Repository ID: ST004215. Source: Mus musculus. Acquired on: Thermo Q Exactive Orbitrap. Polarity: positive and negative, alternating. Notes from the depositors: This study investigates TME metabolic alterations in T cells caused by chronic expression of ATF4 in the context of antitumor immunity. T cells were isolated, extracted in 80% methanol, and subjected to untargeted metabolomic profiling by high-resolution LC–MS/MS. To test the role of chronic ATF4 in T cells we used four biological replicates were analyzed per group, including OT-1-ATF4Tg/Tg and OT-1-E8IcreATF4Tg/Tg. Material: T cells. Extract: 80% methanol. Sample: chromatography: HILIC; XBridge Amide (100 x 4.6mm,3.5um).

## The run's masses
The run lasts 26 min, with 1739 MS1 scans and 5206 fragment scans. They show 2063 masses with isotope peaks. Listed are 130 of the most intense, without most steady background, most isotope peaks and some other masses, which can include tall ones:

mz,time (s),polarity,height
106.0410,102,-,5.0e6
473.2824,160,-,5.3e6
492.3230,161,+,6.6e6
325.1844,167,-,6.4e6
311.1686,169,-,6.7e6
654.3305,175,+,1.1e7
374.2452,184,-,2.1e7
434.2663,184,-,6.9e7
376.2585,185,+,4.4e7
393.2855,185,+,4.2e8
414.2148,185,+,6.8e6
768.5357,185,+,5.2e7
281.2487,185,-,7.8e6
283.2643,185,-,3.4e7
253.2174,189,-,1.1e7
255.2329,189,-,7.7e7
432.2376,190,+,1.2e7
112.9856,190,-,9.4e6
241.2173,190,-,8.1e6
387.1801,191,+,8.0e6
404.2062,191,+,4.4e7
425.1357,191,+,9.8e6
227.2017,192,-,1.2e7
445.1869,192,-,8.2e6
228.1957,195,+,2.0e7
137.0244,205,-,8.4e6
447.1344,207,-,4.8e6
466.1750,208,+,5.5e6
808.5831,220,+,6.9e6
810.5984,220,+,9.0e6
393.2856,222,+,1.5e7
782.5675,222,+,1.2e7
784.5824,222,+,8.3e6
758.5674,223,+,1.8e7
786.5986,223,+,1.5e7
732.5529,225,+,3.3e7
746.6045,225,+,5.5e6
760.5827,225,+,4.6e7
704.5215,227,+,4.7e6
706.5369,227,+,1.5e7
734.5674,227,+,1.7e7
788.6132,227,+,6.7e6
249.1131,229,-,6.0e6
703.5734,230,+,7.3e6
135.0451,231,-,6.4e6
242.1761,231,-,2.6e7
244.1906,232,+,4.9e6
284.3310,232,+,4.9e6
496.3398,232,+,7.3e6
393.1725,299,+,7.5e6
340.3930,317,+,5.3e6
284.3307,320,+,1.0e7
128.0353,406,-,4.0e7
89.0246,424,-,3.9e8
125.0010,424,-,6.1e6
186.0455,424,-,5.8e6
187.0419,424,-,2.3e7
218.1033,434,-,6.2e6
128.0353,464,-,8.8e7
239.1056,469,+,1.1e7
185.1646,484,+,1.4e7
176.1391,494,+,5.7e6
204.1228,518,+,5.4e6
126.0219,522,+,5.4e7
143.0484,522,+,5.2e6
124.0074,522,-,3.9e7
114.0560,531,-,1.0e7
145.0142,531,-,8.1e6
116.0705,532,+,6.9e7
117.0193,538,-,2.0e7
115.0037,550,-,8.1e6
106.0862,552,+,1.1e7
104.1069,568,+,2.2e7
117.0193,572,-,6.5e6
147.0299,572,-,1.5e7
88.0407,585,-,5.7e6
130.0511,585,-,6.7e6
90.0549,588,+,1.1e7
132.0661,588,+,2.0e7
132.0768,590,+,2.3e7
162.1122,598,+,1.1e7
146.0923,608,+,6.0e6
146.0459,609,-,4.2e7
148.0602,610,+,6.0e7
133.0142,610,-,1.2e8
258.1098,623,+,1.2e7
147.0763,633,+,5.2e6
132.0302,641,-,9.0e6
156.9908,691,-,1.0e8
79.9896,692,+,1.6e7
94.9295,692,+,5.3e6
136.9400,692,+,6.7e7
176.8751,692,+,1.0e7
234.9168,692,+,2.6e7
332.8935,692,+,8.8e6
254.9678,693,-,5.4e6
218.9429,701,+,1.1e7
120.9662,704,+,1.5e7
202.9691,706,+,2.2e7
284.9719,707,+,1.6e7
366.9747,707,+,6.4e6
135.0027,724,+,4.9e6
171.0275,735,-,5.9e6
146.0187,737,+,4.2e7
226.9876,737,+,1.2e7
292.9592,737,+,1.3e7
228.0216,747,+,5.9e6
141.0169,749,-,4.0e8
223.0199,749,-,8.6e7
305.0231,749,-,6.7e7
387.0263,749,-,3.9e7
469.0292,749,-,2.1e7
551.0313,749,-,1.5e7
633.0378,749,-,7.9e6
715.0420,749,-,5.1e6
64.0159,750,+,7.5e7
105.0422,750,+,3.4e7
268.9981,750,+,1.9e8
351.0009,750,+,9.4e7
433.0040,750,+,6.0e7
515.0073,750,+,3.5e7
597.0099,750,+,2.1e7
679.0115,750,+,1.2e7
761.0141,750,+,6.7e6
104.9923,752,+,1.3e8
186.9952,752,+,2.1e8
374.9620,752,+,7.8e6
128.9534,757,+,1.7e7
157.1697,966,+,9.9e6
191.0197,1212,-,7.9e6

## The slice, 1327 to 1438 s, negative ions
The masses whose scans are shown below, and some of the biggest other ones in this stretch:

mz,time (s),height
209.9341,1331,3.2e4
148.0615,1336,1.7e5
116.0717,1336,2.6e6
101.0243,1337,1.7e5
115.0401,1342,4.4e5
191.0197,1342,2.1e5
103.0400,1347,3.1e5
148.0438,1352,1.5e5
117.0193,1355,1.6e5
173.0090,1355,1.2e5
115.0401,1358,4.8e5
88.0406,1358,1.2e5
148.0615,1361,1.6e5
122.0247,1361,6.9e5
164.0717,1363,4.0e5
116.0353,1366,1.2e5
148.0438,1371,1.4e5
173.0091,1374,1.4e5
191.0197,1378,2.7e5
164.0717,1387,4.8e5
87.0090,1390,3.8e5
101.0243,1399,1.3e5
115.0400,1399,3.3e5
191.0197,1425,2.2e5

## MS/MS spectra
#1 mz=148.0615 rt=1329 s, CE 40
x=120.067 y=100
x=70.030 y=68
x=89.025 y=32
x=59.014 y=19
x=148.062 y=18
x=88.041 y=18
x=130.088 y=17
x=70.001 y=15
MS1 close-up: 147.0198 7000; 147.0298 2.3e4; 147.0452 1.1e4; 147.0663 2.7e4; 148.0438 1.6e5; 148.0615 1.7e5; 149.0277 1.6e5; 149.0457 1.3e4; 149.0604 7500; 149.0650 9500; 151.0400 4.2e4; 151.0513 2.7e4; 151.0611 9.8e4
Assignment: The ion is C5H10NO4-. Estimated probability 0.99.
Peaks: m/z 148.062 precursor | m/z 120.067 C4H10NO3- (CO lost) | m/z 89.025 C3H5O3- (C2H5NO lost) | m/z 88.041 C3H6NO2- (C2H4O2 lost) | m/z 70.030 C3H4NO- (C2H6O3 lost) | m/z 59.014 C2H3O2- (C3H7NO2 lost)

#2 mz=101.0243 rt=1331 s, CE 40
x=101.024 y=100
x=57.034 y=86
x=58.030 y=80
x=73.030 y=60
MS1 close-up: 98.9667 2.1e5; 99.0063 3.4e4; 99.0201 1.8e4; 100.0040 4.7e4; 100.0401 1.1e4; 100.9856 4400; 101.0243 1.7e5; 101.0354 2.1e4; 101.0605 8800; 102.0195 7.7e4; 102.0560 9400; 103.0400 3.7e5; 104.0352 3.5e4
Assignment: The ion is C4H5O3-. Estimated probability 1.00.
Peaks: m/z 101.024 precursor | m/z 73.030 C3H5O2- (CO lost) | m/z 57.034 C3H5O- (CO2 lost)

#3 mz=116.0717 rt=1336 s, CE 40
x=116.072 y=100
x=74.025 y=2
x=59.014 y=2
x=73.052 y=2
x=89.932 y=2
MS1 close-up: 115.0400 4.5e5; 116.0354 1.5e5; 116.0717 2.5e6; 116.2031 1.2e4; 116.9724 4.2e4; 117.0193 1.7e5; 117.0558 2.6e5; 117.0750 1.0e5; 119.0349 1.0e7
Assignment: The ion is C5H10NO2-. Estimated probability 1.00.
Peaks: m/z 116.072 precursor | m/z 74.025 C2H4NO2- (C3H6 lost) | m/z 59.014 C2H3O2- (C3H7N lost)

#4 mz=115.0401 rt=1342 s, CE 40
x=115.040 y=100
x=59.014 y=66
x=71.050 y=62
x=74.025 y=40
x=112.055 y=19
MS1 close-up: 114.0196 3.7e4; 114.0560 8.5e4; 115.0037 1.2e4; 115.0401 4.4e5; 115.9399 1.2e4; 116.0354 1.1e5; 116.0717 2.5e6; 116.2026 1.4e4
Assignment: The ion is C5H7O3-. Estimated probability 1.00.
Peaks: m/z 115.040 precursor | m/z 71.050 C4H7O- (CO2 lost) | m/z 59.014 C2H3O2- (C3H4O lost)

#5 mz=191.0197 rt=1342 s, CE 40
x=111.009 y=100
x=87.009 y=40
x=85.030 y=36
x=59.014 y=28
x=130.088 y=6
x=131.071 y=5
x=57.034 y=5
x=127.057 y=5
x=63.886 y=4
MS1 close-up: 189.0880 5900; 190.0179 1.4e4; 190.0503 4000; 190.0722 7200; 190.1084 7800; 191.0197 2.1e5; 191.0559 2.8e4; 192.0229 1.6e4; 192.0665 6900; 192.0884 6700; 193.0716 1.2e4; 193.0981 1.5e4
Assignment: [M-H]- of Citric acid (C6H8O7); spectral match. O=C(O)CC(O)(CC(=O)O)C(=O)O. Compound class: Carboxylic acids and derivatives.
Peaks: m/z 111.009 C5H3O3- (CH4O4 lost) | m/z 87.009 C3H3O3- (C3H4O4 lost) | m/z 85.030 C4H5O2- (C2H2O5 lost) | m/z 59.014 C2H3O2- acetate or sugar cross-ring ion | m/z 57.034 C3H5O- (C3H2O6 lost)

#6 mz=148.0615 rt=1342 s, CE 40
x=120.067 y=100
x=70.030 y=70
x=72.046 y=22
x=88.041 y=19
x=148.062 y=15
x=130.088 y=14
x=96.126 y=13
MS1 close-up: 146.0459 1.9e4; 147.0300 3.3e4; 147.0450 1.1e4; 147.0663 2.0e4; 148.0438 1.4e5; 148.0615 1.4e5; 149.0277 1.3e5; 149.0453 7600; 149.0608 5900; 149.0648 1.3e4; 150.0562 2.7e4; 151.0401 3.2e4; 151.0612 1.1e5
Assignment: The ion is C5H10NO4-. Estimated probability 1.00.
Peaks: m/z 148.062 precursor | m/z 120.067 C4H10NO3- (CO lost) | m/z 88.041 C3H6NO2- (C2H4O2 lost) | m/z 72.046 C3H6NO- (C2H4O3 lost) | m/z 70.030 C3H4NO- (C2H6O3 lost)

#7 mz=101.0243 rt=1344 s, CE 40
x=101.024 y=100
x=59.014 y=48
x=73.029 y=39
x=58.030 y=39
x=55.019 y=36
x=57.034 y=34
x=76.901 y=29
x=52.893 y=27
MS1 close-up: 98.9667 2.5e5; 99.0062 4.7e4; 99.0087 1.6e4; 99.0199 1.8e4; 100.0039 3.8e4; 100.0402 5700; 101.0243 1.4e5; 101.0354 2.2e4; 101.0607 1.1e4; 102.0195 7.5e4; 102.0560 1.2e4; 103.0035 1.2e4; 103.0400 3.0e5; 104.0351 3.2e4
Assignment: The ion is C4H5O3-. Estimated probability 1.00.
Peaks: m/z 101.024 precursor | m/z 73.029 C3H5O2- (CO lost) | m/z 59.014 C2H3O2- (C2H2O lost) | m/z 57.034 C3H5O- (CO2 lost) | m/z 55.019 C3H3O- (CH2O2 lost)

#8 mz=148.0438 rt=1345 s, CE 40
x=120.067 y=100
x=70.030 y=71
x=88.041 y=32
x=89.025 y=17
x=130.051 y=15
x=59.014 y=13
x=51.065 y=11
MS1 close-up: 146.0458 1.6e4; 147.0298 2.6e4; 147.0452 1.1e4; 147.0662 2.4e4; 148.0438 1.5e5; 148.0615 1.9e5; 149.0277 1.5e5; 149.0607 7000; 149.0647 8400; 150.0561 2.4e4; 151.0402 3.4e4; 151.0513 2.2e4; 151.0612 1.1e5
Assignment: Ion formula probably C5H10NO2S-. Some main peaks are unassigned, so the spectrum may be mixed. The spectrum may be mixed.

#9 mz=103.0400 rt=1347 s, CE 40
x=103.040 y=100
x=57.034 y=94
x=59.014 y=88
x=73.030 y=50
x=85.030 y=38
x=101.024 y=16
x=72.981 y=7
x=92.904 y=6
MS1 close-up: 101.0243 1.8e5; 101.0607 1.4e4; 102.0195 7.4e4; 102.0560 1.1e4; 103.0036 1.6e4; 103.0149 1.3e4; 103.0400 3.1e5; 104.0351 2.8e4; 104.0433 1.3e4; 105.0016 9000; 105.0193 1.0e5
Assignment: The ion is C4H7O3-. Estimated probability 1.00.
Peaks: m/z 103.040 precursor | m/z 85.030 C4H5O2- (H2O lost) | m/z 73.030 C3H5O2- (CH2O lost) | m/z 59.014 C2H3O2- (C2H4O lost) | m/z 57.034 C3H5O- (CH2O2 lost)

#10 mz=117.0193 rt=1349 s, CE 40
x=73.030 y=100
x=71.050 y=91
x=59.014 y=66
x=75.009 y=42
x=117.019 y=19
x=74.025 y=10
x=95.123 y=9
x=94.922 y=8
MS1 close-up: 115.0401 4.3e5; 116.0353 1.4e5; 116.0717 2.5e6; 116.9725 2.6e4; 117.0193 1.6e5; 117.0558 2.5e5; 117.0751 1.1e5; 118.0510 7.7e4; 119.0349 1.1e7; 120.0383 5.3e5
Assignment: The ion is C4H5O4-. Estimated probability 1.00.
Peaks: m/z 117.019 precursor | m/z 75.009 C2H3O3- (C2H2O lost) | m/z 73.030 C3H5O2- (CO2 lost) | m/z 59.014 C2H3O2- (C2H2O2 lost)

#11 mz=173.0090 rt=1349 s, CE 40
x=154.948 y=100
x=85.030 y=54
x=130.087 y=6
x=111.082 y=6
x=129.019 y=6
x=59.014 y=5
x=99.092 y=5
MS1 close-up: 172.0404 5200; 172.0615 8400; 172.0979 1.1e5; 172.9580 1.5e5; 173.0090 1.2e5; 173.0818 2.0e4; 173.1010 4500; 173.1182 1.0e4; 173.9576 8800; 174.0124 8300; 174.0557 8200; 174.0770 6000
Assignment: The ion is C6H5O6-. Some main peaks are unassigned, so the spectrum may be mixed. The spectrum may be mixed.

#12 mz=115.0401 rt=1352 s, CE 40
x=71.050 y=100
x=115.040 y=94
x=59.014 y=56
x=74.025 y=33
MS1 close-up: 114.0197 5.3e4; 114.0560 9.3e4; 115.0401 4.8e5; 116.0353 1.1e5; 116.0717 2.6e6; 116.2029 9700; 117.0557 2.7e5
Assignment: The ion is C5H7O3-. Estimated probability 1.00.
Peaks: m/z 115.040 precursor | m/z 71.050 C4H7O- (CO2 lost) | m/z 59.014 C2H3O2- (C3H4O lost)

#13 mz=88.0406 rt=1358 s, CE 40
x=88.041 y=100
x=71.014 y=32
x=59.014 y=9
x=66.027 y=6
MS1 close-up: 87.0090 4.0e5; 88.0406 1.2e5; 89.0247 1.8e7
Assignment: Ion formula probably C3H6NO2-. Possibly formed in the source. Estimated probability 0.83.
Peaks: m/z 88.041 precursor | m/z 71.014 C3H3O2- (NH3 lost) | m/z 59.014 C2H3O2- (CH3N lost)

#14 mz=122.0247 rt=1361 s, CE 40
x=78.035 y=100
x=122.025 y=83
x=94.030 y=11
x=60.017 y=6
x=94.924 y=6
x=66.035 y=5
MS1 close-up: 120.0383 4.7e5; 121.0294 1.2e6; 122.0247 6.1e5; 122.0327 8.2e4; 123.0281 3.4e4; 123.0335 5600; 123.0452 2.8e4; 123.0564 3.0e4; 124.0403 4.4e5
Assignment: Precursor loses CO to 94.030, CO2 to 78.035. Ranked ion formulas (unconfirmed): C6H4NO2-, score 0.86. The first would be C6H5NO2 as [M-H]-. Under C6H4NO2-: peaks explained: 94.030 C5H4NO-, 78.035 C5H4N-, 66.035 C4H4N-.

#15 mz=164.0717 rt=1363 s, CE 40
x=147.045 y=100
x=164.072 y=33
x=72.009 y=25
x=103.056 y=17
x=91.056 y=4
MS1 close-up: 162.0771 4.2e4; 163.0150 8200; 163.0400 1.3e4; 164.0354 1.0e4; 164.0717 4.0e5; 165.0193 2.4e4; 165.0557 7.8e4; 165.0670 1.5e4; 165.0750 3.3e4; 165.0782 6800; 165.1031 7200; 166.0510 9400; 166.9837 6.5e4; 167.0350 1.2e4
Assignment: [M-H]- of C9H11NO2, probably Phenylalanine, NC(Cc1ccccc1)C(=O)O. Estimated probability 0.75. Likely class: Carboxylic acids and derivatives.
Structure candidates for C9H11NO2 [M-H]-, most likely first: Phenylalanine, NC(Cc1ccccc1)C(=O)O: 75% | none of these: 25%
Peaks: m/z 164.072 precursor | m/z 147.045 C9H7O2- (NH3 lost) | m/z 103.056 C8H7- (CH3NO2 lost) | m/z 91.056 C7H7- from *Cc1ccccc1 | m/z 72.009 C2H2NO2- (C7H8 lost)

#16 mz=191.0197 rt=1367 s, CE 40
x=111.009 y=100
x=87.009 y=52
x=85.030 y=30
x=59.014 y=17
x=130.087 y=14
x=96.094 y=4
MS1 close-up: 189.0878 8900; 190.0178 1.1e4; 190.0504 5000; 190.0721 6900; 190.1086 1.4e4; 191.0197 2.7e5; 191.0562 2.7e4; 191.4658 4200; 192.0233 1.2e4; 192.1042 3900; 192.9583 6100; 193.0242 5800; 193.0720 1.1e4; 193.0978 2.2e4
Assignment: [M-H]- of C6H8O7, probably Citric acid, O=C(O)CC(O)(CC(=O)O)C(=O)O. Estimated probability 0.80. Likely class: Carboxylic acids and derivatives.
Structure candidates for C6H8O7 [M-H]-, most likely first: Citric acid, O=C(O)CC(O)(CC(=O)O)C(=O)O: 80% | none of these: 20%
Peaks: m/z 111.009 C5H3O3- (CH4O4 lost) | m/z 87.009 C3H3O3- (C3H4O4 lost) | m/z 85.030 C4H5O2- (C2H2O5 lost) | m/z 59.014 C2H3O2- acetate or sugar cross-ring ion

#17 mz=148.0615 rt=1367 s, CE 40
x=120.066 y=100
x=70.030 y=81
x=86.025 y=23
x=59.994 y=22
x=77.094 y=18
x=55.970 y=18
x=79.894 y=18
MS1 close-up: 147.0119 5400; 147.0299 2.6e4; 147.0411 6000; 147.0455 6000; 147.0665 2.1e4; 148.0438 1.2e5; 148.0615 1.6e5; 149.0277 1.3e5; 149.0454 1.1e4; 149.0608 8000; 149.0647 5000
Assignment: The ion is C5H10NO4-. This scan alone may not settle the call. Estimated probability 0.97.
Peaks: m/z 120.066 C4H10NO3- (CO lost) | m/z 86.025 C3H4NO2- (C2H6O2 lost) | m/z 70.030 C3H4NO- (C2H6O3 lost)

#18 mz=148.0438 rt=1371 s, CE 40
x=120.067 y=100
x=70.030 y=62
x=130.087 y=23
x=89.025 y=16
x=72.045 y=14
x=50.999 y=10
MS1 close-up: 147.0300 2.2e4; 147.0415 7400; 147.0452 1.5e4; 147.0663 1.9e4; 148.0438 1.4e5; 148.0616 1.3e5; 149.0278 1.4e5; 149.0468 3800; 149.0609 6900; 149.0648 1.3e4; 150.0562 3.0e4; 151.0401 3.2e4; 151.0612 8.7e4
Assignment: The ion is C5H10NO2S-. This scan alone may not settle the call. Some main peaks are unassigned, so the spectrum may be mixed.

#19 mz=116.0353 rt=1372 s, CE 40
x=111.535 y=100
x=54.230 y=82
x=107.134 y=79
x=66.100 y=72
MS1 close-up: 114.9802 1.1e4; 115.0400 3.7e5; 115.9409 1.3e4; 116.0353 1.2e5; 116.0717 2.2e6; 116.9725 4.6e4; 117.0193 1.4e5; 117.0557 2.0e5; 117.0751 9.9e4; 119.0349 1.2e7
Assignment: The ion is C4H6NO3-. This scan alone may not settle the call. The spectrum may be mixed.

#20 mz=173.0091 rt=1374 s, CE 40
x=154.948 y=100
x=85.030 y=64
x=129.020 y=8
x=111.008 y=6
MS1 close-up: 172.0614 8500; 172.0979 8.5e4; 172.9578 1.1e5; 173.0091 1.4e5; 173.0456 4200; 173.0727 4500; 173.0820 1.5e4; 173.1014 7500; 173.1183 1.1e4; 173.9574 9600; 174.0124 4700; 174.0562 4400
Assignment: The ion is C6H5O6-. Some main peaks are unassigned, so the spectrum may be mixed. The spectrum may be mixed.

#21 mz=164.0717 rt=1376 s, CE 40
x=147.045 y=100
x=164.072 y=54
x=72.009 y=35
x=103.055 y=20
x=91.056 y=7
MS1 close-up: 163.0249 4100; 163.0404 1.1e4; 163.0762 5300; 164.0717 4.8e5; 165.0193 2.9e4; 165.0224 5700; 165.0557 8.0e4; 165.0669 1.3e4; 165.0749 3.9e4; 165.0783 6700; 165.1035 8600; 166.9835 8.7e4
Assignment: [M-H]- of C9H11NO2, probably Phenylalanine, NC(Cc1ccccc1)C(=O)O. Estimated probability 0.75. Likely class: Carboxylic acids and derivatives.
Structure candidates for C9H11NO2 [M-H]-, most likely first: Phenylalanine, NC(Cc1ccccc1)C(=O)O: 75% | none of these: 25%
Peaks: m/z 164.072 precursor | m/z 147.045 C9H7O2- (NH3 lost) | m/z 103.055 C8H7- (CH3NO2 lost) | m/z 91.056 C7H7- from *Cc1ccccc1 | m/z 72.009 C2H2NO2- (C7H8 lost)

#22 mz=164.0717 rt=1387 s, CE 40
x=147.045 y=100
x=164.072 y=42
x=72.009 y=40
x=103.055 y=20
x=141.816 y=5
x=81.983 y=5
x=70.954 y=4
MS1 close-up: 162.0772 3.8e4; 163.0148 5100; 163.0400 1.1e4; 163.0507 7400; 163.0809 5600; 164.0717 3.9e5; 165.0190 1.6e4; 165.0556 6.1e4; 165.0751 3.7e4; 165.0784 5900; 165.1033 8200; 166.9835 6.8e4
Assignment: [M-H]- of C9H11NO2, probably Phenylalanine, NC(Cc1ccccc1)C(=O)O. Estimated probability 0.74. Likely class: Carboxylic acids and derivatives.
Structure candidates for C9H11NO2 [M-H]-, most likely first: Phenylalanine, NC(Cc1ccccc1)C(=O)O: 74% | none of these: 26%
Peaks: m/z 164.072 precursor | m/z 147.045 C9H7O2- (NH3 lost) | m/z 103.055 C8H7- (CH3NO2 lost) | m/z 72.009 C2H2NO2- (C7H8 lost)

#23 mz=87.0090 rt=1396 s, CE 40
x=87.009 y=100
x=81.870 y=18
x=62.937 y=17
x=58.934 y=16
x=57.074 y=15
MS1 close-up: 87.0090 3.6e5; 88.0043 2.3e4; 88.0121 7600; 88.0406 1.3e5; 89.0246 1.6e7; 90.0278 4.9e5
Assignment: Reads as inorganic or metal-containing ion. Estimated probability 0.65.

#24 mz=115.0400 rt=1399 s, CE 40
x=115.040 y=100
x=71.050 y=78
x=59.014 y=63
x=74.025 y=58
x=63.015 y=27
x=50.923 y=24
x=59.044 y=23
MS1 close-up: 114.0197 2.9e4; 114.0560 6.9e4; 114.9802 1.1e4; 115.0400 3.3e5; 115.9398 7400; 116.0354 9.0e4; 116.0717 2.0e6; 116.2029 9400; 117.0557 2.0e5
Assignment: The ion is C5H7O3-. This scan alone may not settle the call. Estimated probability 0.97.
Peaks: m/z 115.040 precursor | m/z 71.050 C4H7O- (CO2 lost) | m/z 59.014 C2H3O2- (C3H4O lost)

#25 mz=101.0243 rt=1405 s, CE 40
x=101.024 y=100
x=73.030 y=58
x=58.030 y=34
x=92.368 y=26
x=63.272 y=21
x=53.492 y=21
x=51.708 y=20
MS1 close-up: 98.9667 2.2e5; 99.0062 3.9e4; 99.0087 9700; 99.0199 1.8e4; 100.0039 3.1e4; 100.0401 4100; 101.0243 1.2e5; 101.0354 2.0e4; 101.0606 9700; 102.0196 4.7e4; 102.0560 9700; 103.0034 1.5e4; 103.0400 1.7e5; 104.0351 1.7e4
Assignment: The ion is C4H5O3-. This scan alone may not settle the call.

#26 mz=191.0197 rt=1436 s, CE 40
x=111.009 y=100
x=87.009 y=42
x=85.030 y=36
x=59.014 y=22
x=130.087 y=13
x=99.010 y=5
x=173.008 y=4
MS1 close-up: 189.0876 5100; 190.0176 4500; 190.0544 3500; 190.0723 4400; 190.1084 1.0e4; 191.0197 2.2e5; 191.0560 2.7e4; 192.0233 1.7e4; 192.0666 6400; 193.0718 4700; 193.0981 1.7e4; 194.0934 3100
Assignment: [M-H]- of C6H8O7, probably Citric acid, O=C(O)CC(O)(CC(=O)O)C(=O)O. Estimated probability 0.80. Likely class: Carboxylic acids and derivatives.
Structure candidates for C6H8O7 [M-H]-, most likely first: Citric acid, O=C(O)CC(O)(CC(=O)O)C(=O)O: 80% | none of these: 20%
Peaks: m/z 111.009 C5H3O3- (CH4O4 lost) | m/z 99.010 C4H3O3- (C2H4O4 lost) | m/z 87.009 C3H3O3- (C3H4O4 lost) | m/z 85.030 C4H5O2- (C2H2O5 lost) | m/z 59.014 C2H3O2- acetate or sugar cross-ring ion

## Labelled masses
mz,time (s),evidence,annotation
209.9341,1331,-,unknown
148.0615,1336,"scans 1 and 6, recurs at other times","C5H10NO4- (perhaps background, or a peak's tail)"
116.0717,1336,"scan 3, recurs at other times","C5H10NO2- (perhaps background, or a peak's tail)"
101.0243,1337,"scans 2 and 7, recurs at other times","C4H5O3- (perhaps background, or a peak's tail)"
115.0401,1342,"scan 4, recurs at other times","C5H7O3- (perhaps background, or a peak's tail)"
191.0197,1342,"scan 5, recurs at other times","putatively Citric acid, C6H8O7 [M-H]- (perhaps background, or a peak's tail)"
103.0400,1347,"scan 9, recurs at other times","C4H7O3- (perhaps background, or a peak's tail)"
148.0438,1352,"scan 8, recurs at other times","tentatively C5H10NO2S- (the spectrum may be mixed) (perhaps background, or a peak's tail)"
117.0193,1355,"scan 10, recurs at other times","C4H5O4- (perhaps background, or a peak's tail)"
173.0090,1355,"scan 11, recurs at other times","probably C6H5O6- (the spectrum may be mixed) (perhaps background, or a peak's tail)"
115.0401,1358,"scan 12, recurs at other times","C5H7O3- (perhaps background, or a peak's tail)"
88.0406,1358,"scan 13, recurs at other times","tentatively C3H6NO2- (perhaps background, or a peak's tail)"
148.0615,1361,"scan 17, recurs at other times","probably C5H10NO4- (perhaps background, or a peak's tail)"
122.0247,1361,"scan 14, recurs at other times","unknown (perhaps background, or a peak's tail)"
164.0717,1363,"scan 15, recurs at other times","likely Phenylalanine, C9H11NO2 [M-H]- (perhaps background, or a peak's tail)"
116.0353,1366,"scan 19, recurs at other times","probably C4H6NO3- (the spectrum may be mixed) (perhaps background, or a peak's tail)"
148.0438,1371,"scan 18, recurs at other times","probably C5H10NO2S- (the spectrum may be mixed) (perhaps background, or a peak's tail)"
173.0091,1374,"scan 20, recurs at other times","probably C6H5O6- (the spectrum may be mixed) (perhaps background, or a peak's tail)"
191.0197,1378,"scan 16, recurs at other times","likely Citric acid, C6H8O7 [M-H]- (perhaps background, or a peak's tail)"
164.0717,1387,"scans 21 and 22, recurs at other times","likely Phenylalanine, C9H11NO2 [M-H]- (perhaps background, or a peak's tail)"
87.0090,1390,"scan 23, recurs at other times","probably an inorganic or metal-containing ion (perhaps background, or a peak's tail)"
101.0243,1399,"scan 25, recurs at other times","probably C4H5O3- (perhaps background, or a peak's tail)"
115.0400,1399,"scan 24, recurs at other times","probably C5H7O3- (perhaps background, or a peak's tail)"
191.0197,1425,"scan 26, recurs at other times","likely Citric acid, C6H8O7 [M-H]- (perhaps background, or a peak's tail)"